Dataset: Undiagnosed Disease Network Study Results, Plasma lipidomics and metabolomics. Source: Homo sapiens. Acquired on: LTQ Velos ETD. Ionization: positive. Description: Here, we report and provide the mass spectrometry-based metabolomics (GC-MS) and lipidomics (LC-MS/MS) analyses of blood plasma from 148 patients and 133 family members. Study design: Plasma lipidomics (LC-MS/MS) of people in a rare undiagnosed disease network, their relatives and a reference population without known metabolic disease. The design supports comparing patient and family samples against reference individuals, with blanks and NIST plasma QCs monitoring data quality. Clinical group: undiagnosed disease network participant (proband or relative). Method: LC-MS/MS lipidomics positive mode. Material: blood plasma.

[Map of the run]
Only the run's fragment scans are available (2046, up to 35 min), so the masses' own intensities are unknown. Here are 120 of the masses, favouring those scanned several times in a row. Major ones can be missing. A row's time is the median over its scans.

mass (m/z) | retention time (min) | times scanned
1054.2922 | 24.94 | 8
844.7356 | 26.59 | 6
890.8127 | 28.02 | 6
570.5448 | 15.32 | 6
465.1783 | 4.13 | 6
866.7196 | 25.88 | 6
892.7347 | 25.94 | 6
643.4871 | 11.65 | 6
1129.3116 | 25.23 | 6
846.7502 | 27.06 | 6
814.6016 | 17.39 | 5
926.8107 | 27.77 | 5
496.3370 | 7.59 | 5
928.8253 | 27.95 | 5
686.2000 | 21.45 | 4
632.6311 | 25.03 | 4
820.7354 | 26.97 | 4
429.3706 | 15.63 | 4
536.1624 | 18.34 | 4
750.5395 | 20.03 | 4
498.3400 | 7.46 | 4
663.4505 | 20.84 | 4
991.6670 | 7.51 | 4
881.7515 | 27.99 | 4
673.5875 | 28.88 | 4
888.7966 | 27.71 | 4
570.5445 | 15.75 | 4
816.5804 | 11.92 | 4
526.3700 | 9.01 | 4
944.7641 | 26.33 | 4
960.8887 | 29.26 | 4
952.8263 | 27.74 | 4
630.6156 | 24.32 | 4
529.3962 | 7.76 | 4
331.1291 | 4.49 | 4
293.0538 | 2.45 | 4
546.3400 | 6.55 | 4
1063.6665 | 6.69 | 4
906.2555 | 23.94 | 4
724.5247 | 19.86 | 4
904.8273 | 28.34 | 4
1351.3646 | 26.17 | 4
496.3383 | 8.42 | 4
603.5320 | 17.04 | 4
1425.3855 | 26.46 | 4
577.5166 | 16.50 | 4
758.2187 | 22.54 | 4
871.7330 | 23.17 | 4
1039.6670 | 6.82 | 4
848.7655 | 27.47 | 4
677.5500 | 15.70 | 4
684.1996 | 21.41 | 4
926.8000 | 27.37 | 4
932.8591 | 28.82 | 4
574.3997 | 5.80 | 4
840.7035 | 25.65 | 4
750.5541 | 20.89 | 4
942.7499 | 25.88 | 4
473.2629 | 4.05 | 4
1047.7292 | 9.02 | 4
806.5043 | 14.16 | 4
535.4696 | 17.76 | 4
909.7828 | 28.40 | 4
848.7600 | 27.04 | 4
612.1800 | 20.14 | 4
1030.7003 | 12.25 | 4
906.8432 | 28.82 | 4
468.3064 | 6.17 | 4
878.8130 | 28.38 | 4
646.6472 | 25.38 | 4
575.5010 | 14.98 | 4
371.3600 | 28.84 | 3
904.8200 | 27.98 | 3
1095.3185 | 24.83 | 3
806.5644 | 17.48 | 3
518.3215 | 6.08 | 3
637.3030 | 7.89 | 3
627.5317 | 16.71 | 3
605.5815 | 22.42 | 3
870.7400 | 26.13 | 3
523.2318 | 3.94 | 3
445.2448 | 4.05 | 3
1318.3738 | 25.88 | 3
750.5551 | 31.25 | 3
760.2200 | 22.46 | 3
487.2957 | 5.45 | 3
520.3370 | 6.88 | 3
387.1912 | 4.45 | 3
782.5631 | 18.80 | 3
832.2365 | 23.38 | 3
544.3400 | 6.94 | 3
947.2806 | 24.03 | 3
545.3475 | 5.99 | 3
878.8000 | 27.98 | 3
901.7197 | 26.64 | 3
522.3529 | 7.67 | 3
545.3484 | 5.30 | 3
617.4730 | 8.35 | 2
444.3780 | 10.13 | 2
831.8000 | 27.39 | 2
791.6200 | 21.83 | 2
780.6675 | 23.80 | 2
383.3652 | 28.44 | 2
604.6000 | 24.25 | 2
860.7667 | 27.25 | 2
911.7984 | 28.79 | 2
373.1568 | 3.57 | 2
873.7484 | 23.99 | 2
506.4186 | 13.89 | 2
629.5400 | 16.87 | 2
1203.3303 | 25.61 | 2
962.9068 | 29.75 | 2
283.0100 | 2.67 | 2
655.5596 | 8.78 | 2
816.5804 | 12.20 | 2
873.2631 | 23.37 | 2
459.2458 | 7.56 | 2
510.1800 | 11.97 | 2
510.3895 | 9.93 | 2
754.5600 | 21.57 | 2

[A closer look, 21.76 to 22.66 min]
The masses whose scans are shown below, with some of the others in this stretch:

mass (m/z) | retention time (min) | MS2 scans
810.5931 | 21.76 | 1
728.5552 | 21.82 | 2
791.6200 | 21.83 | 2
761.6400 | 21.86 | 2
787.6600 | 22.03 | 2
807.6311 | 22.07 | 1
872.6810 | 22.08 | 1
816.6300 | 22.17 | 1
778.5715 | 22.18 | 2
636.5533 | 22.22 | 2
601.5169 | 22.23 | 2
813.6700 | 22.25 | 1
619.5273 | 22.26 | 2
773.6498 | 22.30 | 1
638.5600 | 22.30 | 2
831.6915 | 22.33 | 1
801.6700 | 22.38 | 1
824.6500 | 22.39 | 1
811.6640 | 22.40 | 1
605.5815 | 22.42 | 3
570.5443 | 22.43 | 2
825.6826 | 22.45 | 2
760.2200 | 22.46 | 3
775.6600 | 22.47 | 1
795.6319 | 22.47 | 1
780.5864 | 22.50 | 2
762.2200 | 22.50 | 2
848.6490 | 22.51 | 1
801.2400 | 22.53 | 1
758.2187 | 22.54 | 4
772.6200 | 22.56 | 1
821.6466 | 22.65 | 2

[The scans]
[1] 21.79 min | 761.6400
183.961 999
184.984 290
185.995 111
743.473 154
Ion formula probably C43H88N2O6P+. What was isolated is the M+2 isotope of that ion.

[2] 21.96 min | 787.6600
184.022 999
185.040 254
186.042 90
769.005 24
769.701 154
Ion formula probably C45H90N2O6P+. What was isolated is the M+2 isotope of that ion.

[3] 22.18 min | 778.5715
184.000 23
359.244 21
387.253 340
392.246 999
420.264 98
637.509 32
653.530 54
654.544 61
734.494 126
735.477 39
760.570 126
Ion formula probably C45H81NO7P+. This scan alone may not settle the call. (p = 0.65).
Peaks:
- 387.253 C24H35O4+
- 392.246 C23H37O3P+•
- 420.264 C24H39NO3P+

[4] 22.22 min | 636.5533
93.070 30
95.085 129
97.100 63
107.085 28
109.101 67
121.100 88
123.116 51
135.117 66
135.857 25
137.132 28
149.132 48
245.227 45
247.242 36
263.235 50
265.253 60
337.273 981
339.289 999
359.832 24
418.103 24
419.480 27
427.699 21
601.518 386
Lipid: DG 18:1_18:2 (C39H70O5, [M+NH4]+). Double-bond positions are not determined.
Peaks:
- 95.085 C7H11+
- 97.100 C7H13+
- 109.101 C8H13+
- 121.100 C9H13+
- 123.116 C9H15+
- 135.117 C10H15+
- 149.132 C11H17+
- 245.227 C18H29+
- 265.253 C18H33O+
- 337.273 C21H37O3+
- 339.289 C21H39O3+
- 601.518 C39H69O4+ (H2O + NH3 lost)

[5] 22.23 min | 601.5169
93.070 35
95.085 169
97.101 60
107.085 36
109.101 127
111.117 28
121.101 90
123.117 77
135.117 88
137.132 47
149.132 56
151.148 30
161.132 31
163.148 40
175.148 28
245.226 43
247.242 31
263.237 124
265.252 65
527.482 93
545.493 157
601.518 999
Comes out with scan 4, and together they fit one molecule, C39H70O5, as [M+NH4]+ there and [M+H-H2O]+ here. The ion is then C39H69O4+.
Peaks:
- 93.070 C7H9+
- 95.085 C7H11+
- 97.101 C7H13+
- 107.085 C8H11+
- 109.101 C8H13+
- 111.117 C8H15+
- 121.101 C9H13+
- 123.117 C9H15+
- 135.117 C10H15+
- 137.132 C10H17+
- 149.132 C11H17+
- 151.148 C11H19+
- 161.132 C12H17+
- 163.148 C12H19+
- 175.148 C13H19+
- 245.226 C18H29+
- 247.242 C18H31+
- 263.237 C18H31O+
- 265.252 C18H33O+
- 527.482 C36H63O2+ (C3H6O2 lost)
- 545.493 C36H65O3+ (C3H4O lost)
- 601.518 C39H69O4+ precursor

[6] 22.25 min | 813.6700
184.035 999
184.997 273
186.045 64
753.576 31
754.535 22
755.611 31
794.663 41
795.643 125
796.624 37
Ion formula probably C47H92N2O6P+. What was isolated is the M+2 isotope of that ion.

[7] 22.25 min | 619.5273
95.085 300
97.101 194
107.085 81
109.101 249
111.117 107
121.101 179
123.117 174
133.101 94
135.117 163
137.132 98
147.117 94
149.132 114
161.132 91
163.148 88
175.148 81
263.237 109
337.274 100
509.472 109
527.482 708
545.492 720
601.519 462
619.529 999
Comes out with scan 4, and the two masses fit one molecule, C39H70O5, as [M+NH4]+ there and [M+H]+ here. The ion is then C39H71O5+.
Peaks:
- 95.085 C7H11+
- 97.101 C7H13+
- 107.085 C8H11+
- 109.101 C8H13+
- 111.117 C8H15+
- 121.101 C9H13+
- 123.117 C9H15+
- 133.101 C10H13+
- 135.117 C10H15+
- 137.132 C10H17+
- 147.117 C11H15+
- 149.132 C11H17+
- 161.132 C12H17+
- 163.148 C12H19+
- 175.148 C13H19+
- 263.237 C18H31O+
- 337.274 C21H37O3+
- 509.472 C36H61O+
- 527.482 C36H63O2+ (C3H8O3 lost)
- 545.492 C36H65O3+ (C3H6O2 lost)
- 601.519 C39H69O4+ (H2O lost)
- 619.529 C39H71O5+ precursor

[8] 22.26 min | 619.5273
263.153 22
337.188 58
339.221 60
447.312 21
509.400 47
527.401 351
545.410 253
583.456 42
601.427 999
Appears at about the same time as scan 4, and the two masses fit one molecule, C39H70O5, as [M+NH4]+ there and [M+H]+ here. That would make the ion C39H71O5+.

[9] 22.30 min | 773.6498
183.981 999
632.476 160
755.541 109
Ion formula probably C44H90N2O6P+.

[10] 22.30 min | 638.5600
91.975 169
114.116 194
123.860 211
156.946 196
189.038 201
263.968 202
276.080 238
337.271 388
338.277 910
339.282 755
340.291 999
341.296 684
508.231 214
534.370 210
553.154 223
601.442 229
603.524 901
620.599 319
Ion formula probably C39H74NO5+. What was isolated is the M+2 isotope of that ion.

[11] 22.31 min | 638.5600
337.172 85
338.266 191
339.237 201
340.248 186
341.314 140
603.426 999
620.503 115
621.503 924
Ion formula probably C39H74NO5+. What was isolated is the M+2 isotope of that ion.

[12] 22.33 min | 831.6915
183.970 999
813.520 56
Ion formula probably C47H96N2O7P+. This scan alone may not settle the call. Much of the strong signal is not assigned to this ion.

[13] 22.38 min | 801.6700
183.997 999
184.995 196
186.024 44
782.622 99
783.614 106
Ion formula probably C46H92N2O6P+. What was isolated is the M+2 isotope of that ion.

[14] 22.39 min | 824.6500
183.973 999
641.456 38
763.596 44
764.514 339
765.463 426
The ion is C48H91NO7P+. This scan alone may not settle the call. Much of the strong signal is not assigned to this ion.

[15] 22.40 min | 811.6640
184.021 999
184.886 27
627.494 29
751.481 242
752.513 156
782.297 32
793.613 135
Ion formula probably C47H92N2O6P+. This scan alone may not settle the call. Much of the strong signal is not assigned to this ion.

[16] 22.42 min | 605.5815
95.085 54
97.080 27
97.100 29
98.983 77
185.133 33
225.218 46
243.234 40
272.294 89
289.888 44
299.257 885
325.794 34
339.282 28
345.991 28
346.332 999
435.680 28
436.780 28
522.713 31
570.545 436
Neutral losses: H2O + NH3 to 570.545. Low-mass fragments fit 95.085 C7H11+. Formula: undetermined. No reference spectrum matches.

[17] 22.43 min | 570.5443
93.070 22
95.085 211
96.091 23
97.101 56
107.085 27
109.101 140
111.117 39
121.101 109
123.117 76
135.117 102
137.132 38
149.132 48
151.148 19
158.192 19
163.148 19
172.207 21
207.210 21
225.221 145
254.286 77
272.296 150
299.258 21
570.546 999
Ion formula probably C35H72NO4+. This scan alone may not settle the call. (p = 0.60).
Peaks:
- 93.070 C7H9+
- 95.085 C7H11+
- 97.101 C7H13+
- 107.085 C8H11+
- 109.101 C8H13+
- 111.117 C8H15+
- 121.101 C9H13+
- 123.117 C9H15+
- 135.117 C10H15+
- 137.132 C10H17+
- 149.132 C11H17+
- 151.148 C11H19+
- 163.148 C12H19+
- 207.210 C15H27+
- 225.221 C15H29O+
- 299.258 C18H35O3+
- 570.546 C35H72NO4+ precursor

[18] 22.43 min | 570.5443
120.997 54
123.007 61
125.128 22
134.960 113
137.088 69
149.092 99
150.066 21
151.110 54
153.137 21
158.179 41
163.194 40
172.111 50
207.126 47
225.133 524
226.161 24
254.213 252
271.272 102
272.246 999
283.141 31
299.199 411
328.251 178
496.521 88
Ion formula probably C35H72NO4+. This scan alone may not settle the call.

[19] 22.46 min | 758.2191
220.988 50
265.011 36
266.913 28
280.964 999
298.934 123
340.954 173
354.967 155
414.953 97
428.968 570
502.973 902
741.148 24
Reads as siloxane background ion. This scan alone may not settle the call. (p = 0.93)

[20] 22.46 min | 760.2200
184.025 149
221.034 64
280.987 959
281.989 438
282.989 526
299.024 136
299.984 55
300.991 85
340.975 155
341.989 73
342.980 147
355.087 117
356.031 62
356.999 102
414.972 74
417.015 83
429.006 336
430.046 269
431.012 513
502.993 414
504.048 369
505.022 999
Reads as siloxane background ion. This scan alone may not settle the call. (p = 0.93)

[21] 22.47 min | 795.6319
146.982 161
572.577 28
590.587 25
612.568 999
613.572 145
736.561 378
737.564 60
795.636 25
Ion C44H89N2NaO6P+, likely [M+Na]+ of C44H89N2O6P; structure open. (p = 0.78). Likely class: Sphingolipids.
Peaks:
- 146.982 C2H5NaO4P+
- 736.561 C41H80NNaO6P+ (C3H9N lost)
- 795.636 C44H89N2NaO6P+ precursor

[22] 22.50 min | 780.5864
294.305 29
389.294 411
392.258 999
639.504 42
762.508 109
Likely the lipid PE 40:3 (C45H84NO8P, [M+H-H2O]+). (p = 0.72).
Peaks:
- 392.258 C26H34NO2+

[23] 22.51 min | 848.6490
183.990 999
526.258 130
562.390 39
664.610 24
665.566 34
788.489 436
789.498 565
Ion formula probably C50H91NO7P+. This scan alone may not settle the call. Much of the strong signal is not assigned to this ion.

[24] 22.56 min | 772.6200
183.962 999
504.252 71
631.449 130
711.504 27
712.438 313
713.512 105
Ion formula probably C44H87NO7P+. This scan alone may not settle the call.

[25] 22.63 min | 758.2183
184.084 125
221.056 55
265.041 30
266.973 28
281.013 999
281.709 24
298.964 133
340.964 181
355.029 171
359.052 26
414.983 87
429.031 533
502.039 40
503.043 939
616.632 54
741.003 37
Reads as siloxane background ion. This scan alone may not settle the call. (p = 0.93)

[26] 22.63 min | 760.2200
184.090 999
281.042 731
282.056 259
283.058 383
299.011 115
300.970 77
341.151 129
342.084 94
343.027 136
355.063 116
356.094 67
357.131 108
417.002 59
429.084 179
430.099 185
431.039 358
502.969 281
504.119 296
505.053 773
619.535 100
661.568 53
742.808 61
Reads as siloxane background ion. This scan alone may not settle the call. (p = 0.85)

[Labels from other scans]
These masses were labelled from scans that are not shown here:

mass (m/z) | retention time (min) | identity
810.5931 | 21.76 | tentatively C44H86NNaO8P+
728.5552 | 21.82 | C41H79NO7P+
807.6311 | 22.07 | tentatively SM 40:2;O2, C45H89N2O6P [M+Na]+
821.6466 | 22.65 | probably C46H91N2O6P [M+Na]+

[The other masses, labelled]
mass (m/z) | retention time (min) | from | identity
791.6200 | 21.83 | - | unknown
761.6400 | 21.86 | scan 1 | perhaps an isotope peak of C43H88N2O6P+
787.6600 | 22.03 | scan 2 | perhaps an isotope peak of C45H90N2O6P+
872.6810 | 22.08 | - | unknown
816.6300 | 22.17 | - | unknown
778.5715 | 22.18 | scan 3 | tentatively C45H81NO7P+
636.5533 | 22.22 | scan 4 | DG 18:1_18:2, C39H70O5 [M+NH4]+
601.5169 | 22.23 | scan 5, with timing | probably [M+H-H2O]+ of the molecule that gives 636.5533 (DG 18:1_18:2)
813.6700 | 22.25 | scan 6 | perhaps an isotope peak of C47H92N2O6P+
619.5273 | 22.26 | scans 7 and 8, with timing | probably [M+H]+ of the molecule that gives 636.5533 (DG 18:1_18:2)
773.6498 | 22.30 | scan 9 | tentatively C44H90N2O6P+
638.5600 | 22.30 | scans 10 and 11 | perhaps an isotope peak of C39H74NO5+
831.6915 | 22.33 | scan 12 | tentatively C47H96N2O7P+ (the spectrum may be mixed)
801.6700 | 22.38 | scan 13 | perhaps an isotope peak of C46H92N2O6P+
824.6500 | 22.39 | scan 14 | probably C48H91NO7P+ (the spectrum may be mixed)
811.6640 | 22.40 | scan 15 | tentatively C47H92N2O6P+ (the spectrum may be mixed)
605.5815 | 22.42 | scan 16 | unknown
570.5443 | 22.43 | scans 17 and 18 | tentatively C35H72NO4+
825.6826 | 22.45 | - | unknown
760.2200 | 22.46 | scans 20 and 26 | probably a siloxane background ion
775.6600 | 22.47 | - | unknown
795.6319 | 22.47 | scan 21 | probably C44H89N2O6P [M+Na]+
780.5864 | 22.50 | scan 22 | likely PE 40:3, C45H84NO8P [M+H-H2O]+
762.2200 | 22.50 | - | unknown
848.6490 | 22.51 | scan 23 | tentatively C50H91NO7P+ (the spectrum may be mixed)
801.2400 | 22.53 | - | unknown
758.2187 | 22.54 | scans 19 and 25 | probably a siloxane background ion
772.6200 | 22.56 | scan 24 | tentatively C44H87NO7P+

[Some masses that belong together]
- At 22.22 min, 3 masses probably come from one molecule, DG 18:1_18:2 (C39H70O5): 636.5533 [M+NH4]+, 619.5273 [M+H]+ and 601.5169 [M+H-H2O]+.